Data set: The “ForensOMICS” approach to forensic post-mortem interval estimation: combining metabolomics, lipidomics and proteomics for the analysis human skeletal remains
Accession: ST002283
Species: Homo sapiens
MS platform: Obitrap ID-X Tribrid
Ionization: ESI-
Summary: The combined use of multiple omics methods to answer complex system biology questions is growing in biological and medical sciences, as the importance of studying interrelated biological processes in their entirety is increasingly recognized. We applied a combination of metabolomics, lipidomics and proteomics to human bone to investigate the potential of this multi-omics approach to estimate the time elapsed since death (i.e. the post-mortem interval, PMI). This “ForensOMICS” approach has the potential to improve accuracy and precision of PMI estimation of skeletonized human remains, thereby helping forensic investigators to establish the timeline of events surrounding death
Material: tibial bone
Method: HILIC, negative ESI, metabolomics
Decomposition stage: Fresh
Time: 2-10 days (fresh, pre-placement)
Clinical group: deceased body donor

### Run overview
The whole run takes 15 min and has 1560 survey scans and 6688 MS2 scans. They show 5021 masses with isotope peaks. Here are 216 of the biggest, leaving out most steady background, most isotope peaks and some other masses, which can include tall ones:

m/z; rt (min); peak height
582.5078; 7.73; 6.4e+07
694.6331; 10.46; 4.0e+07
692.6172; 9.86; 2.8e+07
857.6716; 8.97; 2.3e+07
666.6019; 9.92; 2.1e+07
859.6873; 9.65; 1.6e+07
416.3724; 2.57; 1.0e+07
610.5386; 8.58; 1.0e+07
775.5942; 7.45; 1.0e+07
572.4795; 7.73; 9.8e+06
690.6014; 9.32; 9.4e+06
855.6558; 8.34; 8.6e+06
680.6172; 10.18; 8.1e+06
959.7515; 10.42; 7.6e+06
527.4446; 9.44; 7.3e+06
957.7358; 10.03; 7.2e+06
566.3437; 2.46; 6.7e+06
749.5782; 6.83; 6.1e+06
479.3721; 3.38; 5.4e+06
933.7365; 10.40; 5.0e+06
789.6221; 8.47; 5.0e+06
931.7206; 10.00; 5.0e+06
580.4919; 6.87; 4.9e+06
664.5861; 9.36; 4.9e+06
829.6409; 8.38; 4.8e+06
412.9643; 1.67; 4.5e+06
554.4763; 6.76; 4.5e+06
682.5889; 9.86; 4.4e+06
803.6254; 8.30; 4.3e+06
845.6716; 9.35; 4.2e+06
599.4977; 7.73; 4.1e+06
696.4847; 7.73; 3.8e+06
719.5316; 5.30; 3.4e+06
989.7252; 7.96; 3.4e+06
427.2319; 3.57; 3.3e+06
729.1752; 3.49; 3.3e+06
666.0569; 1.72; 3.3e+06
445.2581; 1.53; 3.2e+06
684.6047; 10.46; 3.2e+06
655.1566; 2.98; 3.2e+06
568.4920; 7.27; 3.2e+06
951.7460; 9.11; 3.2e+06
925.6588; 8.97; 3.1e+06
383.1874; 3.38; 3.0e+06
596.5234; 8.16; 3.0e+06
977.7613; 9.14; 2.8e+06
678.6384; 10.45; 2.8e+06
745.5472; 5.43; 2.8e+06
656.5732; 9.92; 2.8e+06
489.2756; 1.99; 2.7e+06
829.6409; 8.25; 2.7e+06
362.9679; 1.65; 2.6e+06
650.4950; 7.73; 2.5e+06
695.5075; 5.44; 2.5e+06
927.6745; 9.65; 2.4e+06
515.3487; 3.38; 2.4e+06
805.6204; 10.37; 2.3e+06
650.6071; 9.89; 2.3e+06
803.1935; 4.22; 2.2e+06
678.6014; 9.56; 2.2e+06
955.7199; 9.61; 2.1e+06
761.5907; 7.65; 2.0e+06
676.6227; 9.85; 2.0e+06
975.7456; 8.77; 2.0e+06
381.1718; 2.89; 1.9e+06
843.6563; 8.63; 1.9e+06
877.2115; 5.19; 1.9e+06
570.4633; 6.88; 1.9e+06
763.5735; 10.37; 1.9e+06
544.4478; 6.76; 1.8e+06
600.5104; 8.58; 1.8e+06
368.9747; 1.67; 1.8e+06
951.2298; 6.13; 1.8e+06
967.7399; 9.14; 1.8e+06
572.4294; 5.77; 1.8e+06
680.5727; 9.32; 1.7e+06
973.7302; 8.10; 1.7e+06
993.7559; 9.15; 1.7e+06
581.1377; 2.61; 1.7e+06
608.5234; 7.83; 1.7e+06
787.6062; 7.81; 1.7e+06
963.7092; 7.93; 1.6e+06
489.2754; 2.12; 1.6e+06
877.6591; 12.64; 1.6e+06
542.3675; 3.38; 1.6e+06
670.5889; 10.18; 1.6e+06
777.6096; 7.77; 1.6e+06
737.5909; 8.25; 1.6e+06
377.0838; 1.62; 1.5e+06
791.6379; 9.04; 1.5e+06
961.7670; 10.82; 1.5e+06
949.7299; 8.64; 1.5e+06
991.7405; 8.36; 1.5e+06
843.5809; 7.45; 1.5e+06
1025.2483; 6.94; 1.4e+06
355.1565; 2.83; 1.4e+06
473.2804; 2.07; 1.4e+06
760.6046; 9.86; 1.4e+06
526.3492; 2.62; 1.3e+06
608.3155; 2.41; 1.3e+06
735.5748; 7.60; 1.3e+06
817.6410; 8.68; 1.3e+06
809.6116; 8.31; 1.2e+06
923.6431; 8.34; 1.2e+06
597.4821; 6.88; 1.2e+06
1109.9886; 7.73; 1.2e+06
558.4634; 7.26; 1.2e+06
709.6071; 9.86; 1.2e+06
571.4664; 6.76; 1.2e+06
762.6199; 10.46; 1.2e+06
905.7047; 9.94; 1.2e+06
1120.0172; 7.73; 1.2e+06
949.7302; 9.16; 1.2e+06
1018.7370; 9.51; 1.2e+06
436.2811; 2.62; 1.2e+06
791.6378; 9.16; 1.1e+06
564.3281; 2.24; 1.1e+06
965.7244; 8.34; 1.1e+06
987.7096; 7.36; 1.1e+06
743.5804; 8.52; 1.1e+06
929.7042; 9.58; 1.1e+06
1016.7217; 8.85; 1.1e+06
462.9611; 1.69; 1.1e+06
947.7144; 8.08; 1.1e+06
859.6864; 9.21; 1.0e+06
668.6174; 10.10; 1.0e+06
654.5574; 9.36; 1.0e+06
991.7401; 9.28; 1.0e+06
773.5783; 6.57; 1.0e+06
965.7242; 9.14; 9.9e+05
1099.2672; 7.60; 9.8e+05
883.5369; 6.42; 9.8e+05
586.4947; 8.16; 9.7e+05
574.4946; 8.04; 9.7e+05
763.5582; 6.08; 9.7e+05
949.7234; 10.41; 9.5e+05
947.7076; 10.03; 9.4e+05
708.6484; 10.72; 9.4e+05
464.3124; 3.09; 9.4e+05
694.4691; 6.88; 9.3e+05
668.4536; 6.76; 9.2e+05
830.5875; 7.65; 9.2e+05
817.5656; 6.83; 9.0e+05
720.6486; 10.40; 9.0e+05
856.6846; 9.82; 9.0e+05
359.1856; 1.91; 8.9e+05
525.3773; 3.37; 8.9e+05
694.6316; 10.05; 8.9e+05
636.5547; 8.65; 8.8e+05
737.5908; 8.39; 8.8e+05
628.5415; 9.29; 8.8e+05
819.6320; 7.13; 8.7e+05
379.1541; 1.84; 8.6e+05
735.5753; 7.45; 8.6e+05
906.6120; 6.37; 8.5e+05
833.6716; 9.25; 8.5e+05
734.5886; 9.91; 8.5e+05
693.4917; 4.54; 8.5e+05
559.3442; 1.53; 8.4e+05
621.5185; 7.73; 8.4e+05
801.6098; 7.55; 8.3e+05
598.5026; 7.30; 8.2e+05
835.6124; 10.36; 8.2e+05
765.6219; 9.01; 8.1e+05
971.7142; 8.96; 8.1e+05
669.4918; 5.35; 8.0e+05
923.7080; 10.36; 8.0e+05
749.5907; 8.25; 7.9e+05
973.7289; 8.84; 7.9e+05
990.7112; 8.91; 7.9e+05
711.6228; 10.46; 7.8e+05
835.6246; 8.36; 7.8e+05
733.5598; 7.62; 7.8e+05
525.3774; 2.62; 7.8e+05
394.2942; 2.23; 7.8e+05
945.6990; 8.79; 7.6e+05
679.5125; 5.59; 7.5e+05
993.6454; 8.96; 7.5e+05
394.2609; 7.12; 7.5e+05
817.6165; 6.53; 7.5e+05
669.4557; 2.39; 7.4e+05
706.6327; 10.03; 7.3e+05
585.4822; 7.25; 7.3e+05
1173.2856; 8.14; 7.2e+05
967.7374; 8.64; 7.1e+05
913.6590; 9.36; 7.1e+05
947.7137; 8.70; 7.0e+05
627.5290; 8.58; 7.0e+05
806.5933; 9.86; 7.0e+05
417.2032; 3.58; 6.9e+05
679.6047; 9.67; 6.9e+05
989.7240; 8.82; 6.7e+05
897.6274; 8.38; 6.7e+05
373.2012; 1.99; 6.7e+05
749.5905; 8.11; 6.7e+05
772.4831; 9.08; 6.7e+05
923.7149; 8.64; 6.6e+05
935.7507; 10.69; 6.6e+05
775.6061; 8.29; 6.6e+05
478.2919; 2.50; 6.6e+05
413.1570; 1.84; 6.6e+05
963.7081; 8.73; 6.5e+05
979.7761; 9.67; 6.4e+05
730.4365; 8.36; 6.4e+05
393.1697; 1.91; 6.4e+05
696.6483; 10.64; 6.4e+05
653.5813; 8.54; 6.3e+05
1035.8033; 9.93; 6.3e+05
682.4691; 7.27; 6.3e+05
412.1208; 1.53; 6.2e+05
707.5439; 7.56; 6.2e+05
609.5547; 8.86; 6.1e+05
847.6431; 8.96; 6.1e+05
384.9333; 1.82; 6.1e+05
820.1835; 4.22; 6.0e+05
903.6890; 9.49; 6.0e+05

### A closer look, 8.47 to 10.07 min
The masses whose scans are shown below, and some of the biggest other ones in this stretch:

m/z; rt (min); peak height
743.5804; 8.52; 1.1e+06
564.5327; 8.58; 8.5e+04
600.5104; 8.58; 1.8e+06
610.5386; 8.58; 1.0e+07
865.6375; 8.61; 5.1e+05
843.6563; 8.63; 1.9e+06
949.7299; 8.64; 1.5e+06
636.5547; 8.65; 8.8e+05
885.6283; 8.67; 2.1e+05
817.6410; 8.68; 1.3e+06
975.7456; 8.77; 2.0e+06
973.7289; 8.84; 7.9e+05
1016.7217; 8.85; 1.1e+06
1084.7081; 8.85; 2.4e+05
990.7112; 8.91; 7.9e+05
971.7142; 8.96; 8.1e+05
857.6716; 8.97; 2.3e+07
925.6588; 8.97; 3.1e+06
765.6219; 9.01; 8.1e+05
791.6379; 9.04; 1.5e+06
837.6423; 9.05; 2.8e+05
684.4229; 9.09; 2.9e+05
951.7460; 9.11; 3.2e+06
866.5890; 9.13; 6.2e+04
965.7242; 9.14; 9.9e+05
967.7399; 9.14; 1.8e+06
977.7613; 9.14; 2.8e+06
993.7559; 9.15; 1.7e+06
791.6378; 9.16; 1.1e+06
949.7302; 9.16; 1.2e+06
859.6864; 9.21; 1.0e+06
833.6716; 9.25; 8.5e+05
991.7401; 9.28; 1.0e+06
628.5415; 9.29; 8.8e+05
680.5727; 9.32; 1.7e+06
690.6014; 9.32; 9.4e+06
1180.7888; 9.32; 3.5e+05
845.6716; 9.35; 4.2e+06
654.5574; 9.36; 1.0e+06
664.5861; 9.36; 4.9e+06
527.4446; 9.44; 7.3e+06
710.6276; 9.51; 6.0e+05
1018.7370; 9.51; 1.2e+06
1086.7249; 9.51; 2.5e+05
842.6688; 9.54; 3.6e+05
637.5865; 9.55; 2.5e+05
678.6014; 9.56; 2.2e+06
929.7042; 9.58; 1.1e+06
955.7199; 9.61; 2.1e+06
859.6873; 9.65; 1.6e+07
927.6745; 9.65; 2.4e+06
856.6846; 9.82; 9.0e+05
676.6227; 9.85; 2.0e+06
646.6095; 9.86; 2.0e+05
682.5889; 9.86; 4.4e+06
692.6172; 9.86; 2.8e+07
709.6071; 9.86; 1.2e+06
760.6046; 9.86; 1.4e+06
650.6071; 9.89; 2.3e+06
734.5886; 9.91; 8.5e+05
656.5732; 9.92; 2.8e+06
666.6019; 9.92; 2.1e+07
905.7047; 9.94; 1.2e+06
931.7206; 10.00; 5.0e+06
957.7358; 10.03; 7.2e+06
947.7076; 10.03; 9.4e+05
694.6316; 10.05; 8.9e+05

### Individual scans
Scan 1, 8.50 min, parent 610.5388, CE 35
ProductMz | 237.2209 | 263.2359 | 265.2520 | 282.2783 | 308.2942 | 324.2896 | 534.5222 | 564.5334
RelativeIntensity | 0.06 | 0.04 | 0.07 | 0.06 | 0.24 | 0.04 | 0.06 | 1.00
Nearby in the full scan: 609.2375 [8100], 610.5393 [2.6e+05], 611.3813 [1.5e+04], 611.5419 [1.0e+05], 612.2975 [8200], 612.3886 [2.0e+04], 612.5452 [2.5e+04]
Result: The ion is C37H72NO5-. Confidence 1.00. Likely class: Sphingolipids.
Fragment ions: 237.2209 C16H29O- | 263.2359 C18H31O- | 265.2520 C18H33O- | 282.2783 C18H36NO- | 308.2942 C20H38NO- | 324.2896 C20H38NO2- | 534.5222 C35H68NO2- | 564.5334 C36H70NO3-

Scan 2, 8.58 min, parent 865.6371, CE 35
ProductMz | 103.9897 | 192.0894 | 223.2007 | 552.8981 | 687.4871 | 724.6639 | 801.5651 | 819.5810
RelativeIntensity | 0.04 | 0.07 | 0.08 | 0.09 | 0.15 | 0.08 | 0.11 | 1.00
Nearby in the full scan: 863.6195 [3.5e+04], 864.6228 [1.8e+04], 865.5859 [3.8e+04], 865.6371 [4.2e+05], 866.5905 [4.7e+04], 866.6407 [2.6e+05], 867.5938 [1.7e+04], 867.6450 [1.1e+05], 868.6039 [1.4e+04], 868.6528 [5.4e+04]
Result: The ion is C47H91N2NaO8P-. Another ion of the same compound would help confirm this. Confidence 0.95.
Fragment ions: 819.5810 C46H85NaO8P-

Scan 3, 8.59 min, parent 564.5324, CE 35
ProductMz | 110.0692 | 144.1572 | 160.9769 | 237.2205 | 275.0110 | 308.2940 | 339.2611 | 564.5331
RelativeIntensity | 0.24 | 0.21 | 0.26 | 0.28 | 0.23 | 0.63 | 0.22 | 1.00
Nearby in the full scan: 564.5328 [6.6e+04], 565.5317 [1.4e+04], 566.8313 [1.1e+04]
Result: Elutes with scan 1, and the two masses fit one molecule, C36H71NO3, as [M+HCOO]- there and [M-H]- here. Tentatively the lipid Cer 36:1;O2 (C36H71NO3, [M-H]-).

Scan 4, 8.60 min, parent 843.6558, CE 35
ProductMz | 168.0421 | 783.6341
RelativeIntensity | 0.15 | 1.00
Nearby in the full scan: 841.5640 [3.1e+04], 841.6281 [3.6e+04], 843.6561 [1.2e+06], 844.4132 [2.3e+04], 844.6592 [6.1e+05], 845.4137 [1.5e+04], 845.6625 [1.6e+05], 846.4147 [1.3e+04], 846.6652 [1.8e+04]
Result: Lipid SM 41:2;O2 (C46H91N2O6P, [M+HCOO]-); chains and positions are not fixed. Confidence 0.98.
Fragment ions: 168.0421 C4H11NO4P- | 783.6341 C45H88N2O6P-

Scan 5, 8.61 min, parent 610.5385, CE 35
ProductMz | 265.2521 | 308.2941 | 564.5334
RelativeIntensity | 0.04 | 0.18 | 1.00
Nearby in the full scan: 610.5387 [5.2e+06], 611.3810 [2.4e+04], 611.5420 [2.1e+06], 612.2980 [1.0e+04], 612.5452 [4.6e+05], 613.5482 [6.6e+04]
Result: Comes out with scan 3, and together they fit one molecule, C36H71NO3, as [M-H]- there and [M+HCOO]- here. That would make the ion C37H72NO5-.
Fragment ions: 265.2521 C18H33O- | 308.2941 C20H38NO- | 564.5334 C36H70NO3-

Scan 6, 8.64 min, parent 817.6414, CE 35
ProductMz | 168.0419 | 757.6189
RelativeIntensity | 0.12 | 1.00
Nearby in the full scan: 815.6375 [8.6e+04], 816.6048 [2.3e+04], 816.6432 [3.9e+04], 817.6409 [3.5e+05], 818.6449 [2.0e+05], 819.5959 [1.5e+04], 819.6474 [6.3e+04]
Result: Lipid SM 39:1;O2 (C44H89N2O6P, [M+HCOO]-); chains and positions are not fixed. Confidence 0.99.
Fragment ions: 168.0419 C4H11NO4P- | 757.6189 C43H86N2O6P-

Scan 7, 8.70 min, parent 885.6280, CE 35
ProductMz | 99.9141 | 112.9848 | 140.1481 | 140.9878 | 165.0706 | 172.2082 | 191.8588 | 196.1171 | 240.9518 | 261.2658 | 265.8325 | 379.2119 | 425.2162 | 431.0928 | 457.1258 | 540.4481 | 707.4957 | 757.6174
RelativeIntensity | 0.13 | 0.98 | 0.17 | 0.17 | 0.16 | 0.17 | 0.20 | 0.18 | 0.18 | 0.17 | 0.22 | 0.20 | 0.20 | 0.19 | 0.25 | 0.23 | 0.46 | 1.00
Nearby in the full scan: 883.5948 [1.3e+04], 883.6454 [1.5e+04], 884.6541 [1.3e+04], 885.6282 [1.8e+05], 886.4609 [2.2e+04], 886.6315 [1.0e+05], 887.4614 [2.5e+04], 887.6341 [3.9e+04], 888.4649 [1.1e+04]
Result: Appears at about the same time as scan 6, and the two masses fit one molecule, C44H89N2O6P, as [M+HCOO]- there and [M+HCOO+HCOONa]- here. The ion is then C46H91N2NaO10P-.
Fragment ions: 112.9848 C2H2NaO4- | 165.0706 C13H9- | 196.1171 C7H18NO5-

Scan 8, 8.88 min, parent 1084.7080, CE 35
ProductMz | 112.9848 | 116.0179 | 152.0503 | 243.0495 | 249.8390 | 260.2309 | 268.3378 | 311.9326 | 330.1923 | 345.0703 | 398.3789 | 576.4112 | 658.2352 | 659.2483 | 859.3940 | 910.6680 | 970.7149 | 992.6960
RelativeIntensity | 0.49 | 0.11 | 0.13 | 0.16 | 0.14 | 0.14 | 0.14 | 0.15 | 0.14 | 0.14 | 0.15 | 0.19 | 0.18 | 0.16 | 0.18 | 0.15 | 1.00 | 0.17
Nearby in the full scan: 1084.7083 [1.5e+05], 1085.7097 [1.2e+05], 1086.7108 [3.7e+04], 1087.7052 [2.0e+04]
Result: The ion is C56H103NNaO17-. Another ion of the same compound would help confirm this. Confidence 0.97.
Fragment ions: 112.9848 C2H2NaO4- | 152.0503 C11H6N- | 330.1923 C16H28NO6- | 659.2483 C28H44NaO16-

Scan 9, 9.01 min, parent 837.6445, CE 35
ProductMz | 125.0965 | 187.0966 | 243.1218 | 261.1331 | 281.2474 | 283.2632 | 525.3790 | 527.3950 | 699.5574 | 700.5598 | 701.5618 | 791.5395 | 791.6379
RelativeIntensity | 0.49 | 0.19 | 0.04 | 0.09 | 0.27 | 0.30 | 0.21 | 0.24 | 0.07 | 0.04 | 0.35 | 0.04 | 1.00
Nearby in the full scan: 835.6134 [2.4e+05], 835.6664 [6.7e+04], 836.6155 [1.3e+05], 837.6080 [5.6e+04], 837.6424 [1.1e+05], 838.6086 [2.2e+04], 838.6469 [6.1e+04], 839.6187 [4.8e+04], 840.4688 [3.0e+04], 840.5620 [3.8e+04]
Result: The ion is C49H89O10-. Confidence 0.97. Likely class: Glycerolipids.
Fragment ions: 125.0965 C8H13O- | 187.0966 C9H15O4- | 243.1218 C12H19O5- | 261.1331 C12H21O6- | 281.2474 C18H33O2- | 283.2632 C18H35O2- | 525.3790 C30H53O7- | 527.3950 C30H55O7- | 791.6379 C48H87O8-

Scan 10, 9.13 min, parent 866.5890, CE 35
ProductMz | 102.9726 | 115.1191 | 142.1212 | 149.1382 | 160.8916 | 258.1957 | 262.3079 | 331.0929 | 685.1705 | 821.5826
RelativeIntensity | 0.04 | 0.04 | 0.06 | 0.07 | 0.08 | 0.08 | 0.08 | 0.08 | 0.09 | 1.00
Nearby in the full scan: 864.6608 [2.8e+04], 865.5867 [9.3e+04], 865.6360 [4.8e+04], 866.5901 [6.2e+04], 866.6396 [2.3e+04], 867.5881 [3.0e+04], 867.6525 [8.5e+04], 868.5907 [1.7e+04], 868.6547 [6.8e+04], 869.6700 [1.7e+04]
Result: Tentatively the lipid PC 38:5 (C46H82NO8P, [M+CH3COO]-). Confidence 0.57.
Fragment ions: 331.0929 C14H20O7P-

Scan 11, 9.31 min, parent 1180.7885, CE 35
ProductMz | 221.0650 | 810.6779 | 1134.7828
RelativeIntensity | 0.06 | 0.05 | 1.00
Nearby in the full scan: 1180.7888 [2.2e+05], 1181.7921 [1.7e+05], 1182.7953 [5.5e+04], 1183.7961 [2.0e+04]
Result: The ion is C61H114NO20-. Confidence 0.99. Likely class: Sphingolipids.
Fragment ions: 221.0650 C8H13O7- | 810.6779 C48H92NO8- | 1134.7828 C60H112NO18-

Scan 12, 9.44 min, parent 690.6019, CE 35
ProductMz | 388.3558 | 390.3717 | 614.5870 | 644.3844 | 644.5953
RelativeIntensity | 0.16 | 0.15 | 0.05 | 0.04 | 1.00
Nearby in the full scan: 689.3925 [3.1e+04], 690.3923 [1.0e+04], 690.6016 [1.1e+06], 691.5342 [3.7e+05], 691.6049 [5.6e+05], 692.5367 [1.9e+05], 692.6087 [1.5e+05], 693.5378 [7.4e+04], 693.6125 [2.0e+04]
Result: The ion is C43H80NO5-. Confidence 1.00.
Fragment ions: 388.3558 C26H46NO- | 390.3717 C26H48NO- | 614.5870 C41H76NO2- | 644.5953 C42H78NO3-

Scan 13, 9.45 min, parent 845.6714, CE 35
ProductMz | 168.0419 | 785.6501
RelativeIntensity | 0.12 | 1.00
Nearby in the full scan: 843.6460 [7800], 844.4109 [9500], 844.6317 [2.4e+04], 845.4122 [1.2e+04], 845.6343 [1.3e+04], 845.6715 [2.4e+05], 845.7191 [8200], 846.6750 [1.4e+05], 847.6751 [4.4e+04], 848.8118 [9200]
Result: Lipid: SM 41:1;O2 (C46H93N2O6P, [M+HCOO]-). Sum composition; the individual chains are not resolved.
Fragment ions: 168.0419 C4H11NO4P- | 785.6501 C45H90N2O6P-

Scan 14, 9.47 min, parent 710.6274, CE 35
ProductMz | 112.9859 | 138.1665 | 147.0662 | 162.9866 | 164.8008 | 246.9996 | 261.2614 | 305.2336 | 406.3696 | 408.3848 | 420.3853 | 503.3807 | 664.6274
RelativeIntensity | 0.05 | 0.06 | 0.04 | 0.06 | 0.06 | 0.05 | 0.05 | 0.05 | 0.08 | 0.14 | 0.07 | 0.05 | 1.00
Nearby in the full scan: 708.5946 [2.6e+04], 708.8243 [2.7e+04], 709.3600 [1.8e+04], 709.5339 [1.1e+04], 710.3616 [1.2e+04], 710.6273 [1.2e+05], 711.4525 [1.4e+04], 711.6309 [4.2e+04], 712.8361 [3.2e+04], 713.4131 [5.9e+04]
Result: C43H84NO6-; most likely C42H83NO4 as [M+HCOO]-. No structure assigned. Confidence 0.96. Likely class: Sphingolipids.
Fragment ions: 147.0662 C6H11O4- | 305.2336 C16H33O5- | 406.3696 C26H48NO2- | 408.3848 C26H50NO2- | 420.3853 C27H50NO2- | 664.6274 C42H82NO4-

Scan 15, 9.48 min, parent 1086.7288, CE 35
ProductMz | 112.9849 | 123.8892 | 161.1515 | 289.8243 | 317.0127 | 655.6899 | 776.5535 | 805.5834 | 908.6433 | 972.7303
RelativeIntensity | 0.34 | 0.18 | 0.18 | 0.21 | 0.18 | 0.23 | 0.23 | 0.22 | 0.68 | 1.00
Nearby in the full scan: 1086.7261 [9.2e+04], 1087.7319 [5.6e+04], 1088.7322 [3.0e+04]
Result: The ion is C56H105NNaO17-. Another ion of the same compound would help confirm this. Confidence 0.97.
Fragment ions: 112.9849 C2H2NaO4- | 805.5834 C45H82NaO10- | 908.6433 C49H91NNaO12-

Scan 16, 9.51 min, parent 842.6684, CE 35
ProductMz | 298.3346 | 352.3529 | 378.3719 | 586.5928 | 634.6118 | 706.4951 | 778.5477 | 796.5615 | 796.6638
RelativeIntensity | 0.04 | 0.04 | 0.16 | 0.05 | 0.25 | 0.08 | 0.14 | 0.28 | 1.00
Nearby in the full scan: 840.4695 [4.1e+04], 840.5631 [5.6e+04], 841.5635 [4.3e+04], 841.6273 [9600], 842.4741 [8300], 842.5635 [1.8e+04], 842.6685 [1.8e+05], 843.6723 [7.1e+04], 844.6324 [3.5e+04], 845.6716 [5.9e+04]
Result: The ion is C48H92NO10-. Confidence 0.99.
Fragment ions: 378.3719 C25H48NO- | 586.5928 C40H76NO- | 634.6118 C41H80NO3- | 796.6638 C47H90NO8-

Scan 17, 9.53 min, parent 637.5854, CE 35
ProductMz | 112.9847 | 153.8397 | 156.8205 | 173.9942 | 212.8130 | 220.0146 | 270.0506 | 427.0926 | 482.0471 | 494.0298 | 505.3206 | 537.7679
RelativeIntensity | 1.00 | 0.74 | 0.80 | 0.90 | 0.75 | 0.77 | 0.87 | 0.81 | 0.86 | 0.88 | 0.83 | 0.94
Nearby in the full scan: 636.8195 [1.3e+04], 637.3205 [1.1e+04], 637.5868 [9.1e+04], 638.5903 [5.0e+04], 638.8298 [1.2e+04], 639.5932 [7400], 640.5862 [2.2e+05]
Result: The ion is C39H77N2O4-. This scan alone may not settle the call. Much of the strong signal is not assigned to this ion.

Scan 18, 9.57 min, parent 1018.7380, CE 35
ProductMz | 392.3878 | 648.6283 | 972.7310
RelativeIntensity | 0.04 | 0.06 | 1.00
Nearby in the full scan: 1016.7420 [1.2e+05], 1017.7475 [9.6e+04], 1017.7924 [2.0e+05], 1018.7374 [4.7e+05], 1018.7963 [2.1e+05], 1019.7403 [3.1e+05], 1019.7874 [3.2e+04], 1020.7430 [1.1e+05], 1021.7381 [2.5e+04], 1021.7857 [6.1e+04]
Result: The ion is C55H104NO15-. Confidence 0.99. Likely class: Sphingolipids.
Fragment ions: 392.3878 C26H50NO- | 648.6283 C42H82NO3- | 972.7310 C54H102NO13-

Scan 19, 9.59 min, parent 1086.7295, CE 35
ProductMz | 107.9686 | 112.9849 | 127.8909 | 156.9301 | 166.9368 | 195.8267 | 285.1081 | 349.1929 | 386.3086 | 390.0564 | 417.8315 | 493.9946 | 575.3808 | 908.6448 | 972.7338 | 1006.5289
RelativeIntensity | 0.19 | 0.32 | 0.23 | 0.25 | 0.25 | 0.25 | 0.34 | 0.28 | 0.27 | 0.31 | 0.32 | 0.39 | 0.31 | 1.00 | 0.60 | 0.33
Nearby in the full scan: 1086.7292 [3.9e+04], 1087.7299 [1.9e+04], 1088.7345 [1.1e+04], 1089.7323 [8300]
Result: The ion is C56H105NNaO17-. Another ion of the same compound would help confirm this. Confidence 0.97.
Fragment ions: 112.9849 C2H2NaO4- | 386.3086 C25H40NO2- | 908.6448 C49H91NNaO12-

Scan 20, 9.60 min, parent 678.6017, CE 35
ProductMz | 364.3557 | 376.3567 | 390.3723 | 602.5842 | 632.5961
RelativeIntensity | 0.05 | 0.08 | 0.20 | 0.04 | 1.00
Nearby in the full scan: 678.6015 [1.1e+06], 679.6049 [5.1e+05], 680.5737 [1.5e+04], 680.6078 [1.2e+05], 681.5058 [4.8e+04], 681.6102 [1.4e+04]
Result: The ion is C42H80NO5-. Confidence 1.00. Likely class: Sphingolipids.
Fragment ions: 364.3557 C24H46NO- | 376.3567 C25H46NO- | 390.3723 C26H48NO- | 602.5842 C40H76NO2- | 632.5961 C41H78NO3-

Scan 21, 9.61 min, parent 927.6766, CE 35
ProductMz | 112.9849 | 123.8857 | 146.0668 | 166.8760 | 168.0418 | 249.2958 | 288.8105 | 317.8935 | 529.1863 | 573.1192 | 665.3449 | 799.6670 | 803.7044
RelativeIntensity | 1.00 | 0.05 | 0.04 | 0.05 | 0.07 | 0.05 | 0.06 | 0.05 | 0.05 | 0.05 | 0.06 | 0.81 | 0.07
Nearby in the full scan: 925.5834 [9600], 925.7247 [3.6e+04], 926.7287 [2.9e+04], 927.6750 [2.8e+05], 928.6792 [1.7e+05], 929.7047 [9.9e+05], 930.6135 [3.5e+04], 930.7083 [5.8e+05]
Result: The ion is C49H97N2NaO10P-. Another ion of the same compound would help confirm this. Confidence 0.96.
Fragment ions: 112.9849 C2H2NaO4-

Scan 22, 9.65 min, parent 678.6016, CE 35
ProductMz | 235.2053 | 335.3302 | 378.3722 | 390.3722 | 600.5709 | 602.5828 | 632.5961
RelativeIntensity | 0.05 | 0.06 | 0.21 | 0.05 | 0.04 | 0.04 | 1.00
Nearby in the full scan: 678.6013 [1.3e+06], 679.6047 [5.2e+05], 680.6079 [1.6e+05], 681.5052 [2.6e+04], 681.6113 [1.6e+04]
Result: The ion is C42H80NO5-. Confidence 1.00.
Fragment ions: 235.2053 C16H27O- | 335.3302 C23H43O- | 378.3722 C25H48NO- | 390.3722 C26H48NO- | 600.5709 C40H74NO2- | 602.5828 C40H76NO2- | 632.5961 C41H78NO3-

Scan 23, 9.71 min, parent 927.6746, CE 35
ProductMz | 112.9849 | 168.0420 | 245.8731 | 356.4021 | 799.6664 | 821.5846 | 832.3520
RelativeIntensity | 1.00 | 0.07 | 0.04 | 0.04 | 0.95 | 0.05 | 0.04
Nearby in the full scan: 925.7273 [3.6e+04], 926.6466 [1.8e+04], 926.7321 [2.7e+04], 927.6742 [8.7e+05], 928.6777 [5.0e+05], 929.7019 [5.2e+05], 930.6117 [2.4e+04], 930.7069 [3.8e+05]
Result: The ion is C49H97N2NaO10P-. Another ion of the same compound would help confirm this. Confidence 0.95.
Fragment ions: 112.9849 C2H2NaO4-

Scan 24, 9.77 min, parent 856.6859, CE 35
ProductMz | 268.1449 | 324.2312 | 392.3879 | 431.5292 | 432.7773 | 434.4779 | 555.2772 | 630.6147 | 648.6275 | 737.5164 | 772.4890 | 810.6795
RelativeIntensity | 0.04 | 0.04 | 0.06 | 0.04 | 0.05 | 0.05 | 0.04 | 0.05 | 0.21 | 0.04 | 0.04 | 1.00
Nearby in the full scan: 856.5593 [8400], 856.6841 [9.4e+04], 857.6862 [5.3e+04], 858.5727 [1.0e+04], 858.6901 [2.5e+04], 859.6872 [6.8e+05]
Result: The ion is C49H94NO10-. Confidence 1.00. Likely class: Sphingolipids.
Fragment ions: 324.2312 C22H30NO- | 392.3879 C26H50NO- | 630.6147 C42H80NO2- | 648.6275 C42H82NO3- | 810.6795 C48H92NO8-

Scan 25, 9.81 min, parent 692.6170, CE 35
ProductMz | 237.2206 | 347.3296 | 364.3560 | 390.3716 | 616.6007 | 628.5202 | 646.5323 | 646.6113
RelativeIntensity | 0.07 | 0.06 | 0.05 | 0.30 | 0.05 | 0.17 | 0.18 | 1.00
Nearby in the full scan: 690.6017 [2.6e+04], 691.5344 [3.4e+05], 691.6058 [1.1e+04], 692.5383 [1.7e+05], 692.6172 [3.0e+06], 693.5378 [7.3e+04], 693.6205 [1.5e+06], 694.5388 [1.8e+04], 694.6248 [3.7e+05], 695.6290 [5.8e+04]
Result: The ion is C43H82NO5-. Confidence 1.00. Likely class: Sphingolipids.
Fragment ions: 237.2206 C16H29O- | 347.3296 C24H43O- | 364.3560 C24H46NO- | 390.3716 C26H48NO- | 616.6007 C41H78NO2- | 646.6113 C42H80NO3-

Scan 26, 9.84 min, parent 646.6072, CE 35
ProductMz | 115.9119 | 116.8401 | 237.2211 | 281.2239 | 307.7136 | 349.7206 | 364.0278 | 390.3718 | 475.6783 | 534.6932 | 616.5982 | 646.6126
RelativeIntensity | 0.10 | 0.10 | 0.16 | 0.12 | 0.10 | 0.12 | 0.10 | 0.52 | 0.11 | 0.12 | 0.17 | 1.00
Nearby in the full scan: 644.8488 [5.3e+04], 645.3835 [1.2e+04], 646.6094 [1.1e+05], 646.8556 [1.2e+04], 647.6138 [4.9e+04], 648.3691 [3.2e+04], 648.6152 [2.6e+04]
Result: Appears at about the same time as scan 25, and the two masses fit one molecule, C42H81NO3, as [M+HCOO]- there and [M-H]- here. Tentatively the lipid Cer 42:2;O2 (C42H81NO3, [M-H]-). This scan alone may not settle the call. Confidence 0.67.
Fragment ions: 237.2211 C16H29O- | 281.2239 C21H29- | 390.3718 C26H48NO- | 616.5982 C41H78NO2- | 646.6126 precursor

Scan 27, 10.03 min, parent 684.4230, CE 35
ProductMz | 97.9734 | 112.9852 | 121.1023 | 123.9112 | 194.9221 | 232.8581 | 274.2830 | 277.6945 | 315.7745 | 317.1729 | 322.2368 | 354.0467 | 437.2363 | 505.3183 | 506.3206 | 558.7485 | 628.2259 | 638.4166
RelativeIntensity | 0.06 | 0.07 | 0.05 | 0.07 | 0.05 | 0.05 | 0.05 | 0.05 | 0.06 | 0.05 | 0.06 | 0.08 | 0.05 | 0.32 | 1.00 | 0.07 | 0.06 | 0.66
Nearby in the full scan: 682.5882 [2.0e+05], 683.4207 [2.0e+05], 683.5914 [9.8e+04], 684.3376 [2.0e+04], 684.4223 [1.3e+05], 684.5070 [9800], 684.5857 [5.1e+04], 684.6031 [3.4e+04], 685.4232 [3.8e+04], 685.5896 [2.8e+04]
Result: Precursor loses CH2O2 to 638.4166. Ranked ion formulas (unconfirmed): C38H58N3O8-, score 0.18.

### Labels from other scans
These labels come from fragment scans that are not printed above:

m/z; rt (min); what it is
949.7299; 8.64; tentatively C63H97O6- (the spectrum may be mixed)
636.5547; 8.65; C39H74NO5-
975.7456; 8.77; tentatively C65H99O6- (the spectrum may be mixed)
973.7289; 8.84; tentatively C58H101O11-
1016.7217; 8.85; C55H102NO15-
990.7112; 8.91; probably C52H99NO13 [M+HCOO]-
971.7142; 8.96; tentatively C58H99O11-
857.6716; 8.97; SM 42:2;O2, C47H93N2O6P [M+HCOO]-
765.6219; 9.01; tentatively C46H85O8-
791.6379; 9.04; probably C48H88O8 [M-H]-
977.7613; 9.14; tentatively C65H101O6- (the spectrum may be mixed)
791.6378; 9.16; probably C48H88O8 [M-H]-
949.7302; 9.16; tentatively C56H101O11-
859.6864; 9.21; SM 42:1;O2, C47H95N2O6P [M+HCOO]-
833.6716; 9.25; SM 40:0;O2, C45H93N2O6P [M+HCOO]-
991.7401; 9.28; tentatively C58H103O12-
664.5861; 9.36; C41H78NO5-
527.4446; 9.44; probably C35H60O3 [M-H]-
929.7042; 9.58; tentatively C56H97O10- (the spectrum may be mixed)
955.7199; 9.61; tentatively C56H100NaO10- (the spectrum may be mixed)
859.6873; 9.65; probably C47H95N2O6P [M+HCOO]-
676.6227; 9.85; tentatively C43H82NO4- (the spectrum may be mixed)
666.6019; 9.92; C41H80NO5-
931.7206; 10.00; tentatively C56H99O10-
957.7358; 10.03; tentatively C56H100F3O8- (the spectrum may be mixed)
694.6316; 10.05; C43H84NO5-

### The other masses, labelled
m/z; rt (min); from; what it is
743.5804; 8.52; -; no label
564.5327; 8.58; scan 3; tentatively Cer 36:1;O2, C36H71NO3 [M-H]-
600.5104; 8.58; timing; probably [M+Cl]- of the molecule that gives 564.5327 (tentatively Cer 36:1;O2)
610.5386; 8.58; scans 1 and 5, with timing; probably [M+HCOO]- of the molecule that gives 564.5327 (tentatively Cer 36:1;O2)
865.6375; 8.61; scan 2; probably C47H91N2NaO8P-
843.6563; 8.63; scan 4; SM 41:2;O2, C46H91N2O6P [M+HCOO]-
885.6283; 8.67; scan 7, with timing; probably [M+HCOO+HCOONa]- of the molecule that gives 817.6410 (SM 39:1;O2)
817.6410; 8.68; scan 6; SM 39:1;O2, C44H89N2O6P [M+HCOO]-
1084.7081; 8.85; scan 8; probably C56H103NNaO17-
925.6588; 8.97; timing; probably [M+HCOO+HCOONa]- of the molecule that gives 857.6716 (SM 42:2;O2)
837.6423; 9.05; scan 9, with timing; probably [M+HCOO]- of the molecule that gives 791.6379 (C48H88O8)
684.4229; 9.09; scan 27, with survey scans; probably an isotope peak of 683.4204
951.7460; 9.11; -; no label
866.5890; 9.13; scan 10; tentatively PC 38:5, C46H82NO8P [M+CH3COO]-
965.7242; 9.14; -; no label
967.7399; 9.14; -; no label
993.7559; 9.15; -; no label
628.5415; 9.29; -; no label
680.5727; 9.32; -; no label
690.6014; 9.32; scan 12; C43H80NO5-
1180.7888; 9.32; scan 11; C61H114NO20-
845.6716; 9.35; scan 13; SM 41:1;O2, C46H93N2O6P [M+HCOO]-
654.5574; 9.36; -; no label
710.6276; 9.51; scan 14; probably C42H83NO4 [M+HCOO]-
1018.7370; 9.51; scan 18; C55H104NO15-
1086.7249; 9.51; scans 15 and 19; probably C56H105NNaO17-
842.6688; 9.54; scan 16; C48H92NO10-
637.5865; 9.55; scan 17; probably C39H77N2O4- (the spectrum may be mixed)
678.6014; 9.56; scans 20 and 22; C42H80NO5-
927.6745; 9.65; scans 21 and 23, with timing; probably [M+HCOO+HCOONa]- of the molecule that gives 859.6873 (C47H95N2O6P)
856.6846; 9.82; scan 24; C49H94NO10-
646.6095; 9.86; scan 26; tentatively Cer 42:2;O2, C42H81NO3 [M-H]-
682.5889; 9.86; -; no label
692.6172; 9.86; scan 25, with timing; probably [M+HCOO]- of the molecule that gives 646.6095 (tentatively Cer 42:2;O2)
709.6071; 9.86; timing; probably [M+NO3]- of the molecule that gives 646.6095 (tentatively Cer 42:2;O2)
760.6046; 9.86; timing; probably [M+CF3COO]- of the molecule that gives 646.6095 (tentatively Cer 42:2;O2)
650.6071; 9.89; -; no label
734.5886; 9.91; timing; probably [M+HCOO+HCOONa]- of the molecule that gives 666.6019 (C40H79NO3)
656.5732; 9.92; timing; probably [M+Cl]- of the molecule that gives 666.6019 (C40H79NO3)
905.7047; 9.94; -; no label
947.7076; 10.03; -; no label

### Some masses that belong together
- At 8.58 min, 3 masses probably come from one molecule, tentatively Cer 36:1;O2 (C36H71NO3): 564.5327 [M-H]-, 610.5386 [M+HCOO]- and 600.5104 [M+Cl]-.
- At 8.68 min, 2 masses probably come from one molecule, SM 39:1;O2 (C44H89N2O6P): 817.6410 [M+HCOO]- and 885.6283 [M+HCOO+HCOONa]-.
- At 8.97 min, 2 masses probably come from one molecule, SM 42:2;O2 (C47H93N2O6P): 857.6716 [M+HCOO]- and 925.6588 [M+HCOO+HCOONa]-.
- At 9.04 min, 2 masses probably come from one molecule, C48H88O8: 791.6379 [M-H]- and 837.6423 [M+HCOO]-.
- At 9.65 min, 2 masses probably come from one molecule, C47H95N2O6P: 859.6873 [M+HCOO]- and 927.6745 [M+HCOO+HCOONa]-.
- At 9.86 min, 4 masses probably come from one molecule, tentatively Cer 42:2;O2 (C42H81NO3): 646.6095 [M-H]-, 692.6172 [M+HCOO]-, 709.6071 [M+NO3]- and 760.6046 [M+CF3COO]-.
- At 9.92 min, 3 masses probably come from one molecule, C40H79NO3: 666.6019 [M+HCOO]-, 656.5732 [M+Cl]- and 734.5886 [M+HCOO+HCOONa]-.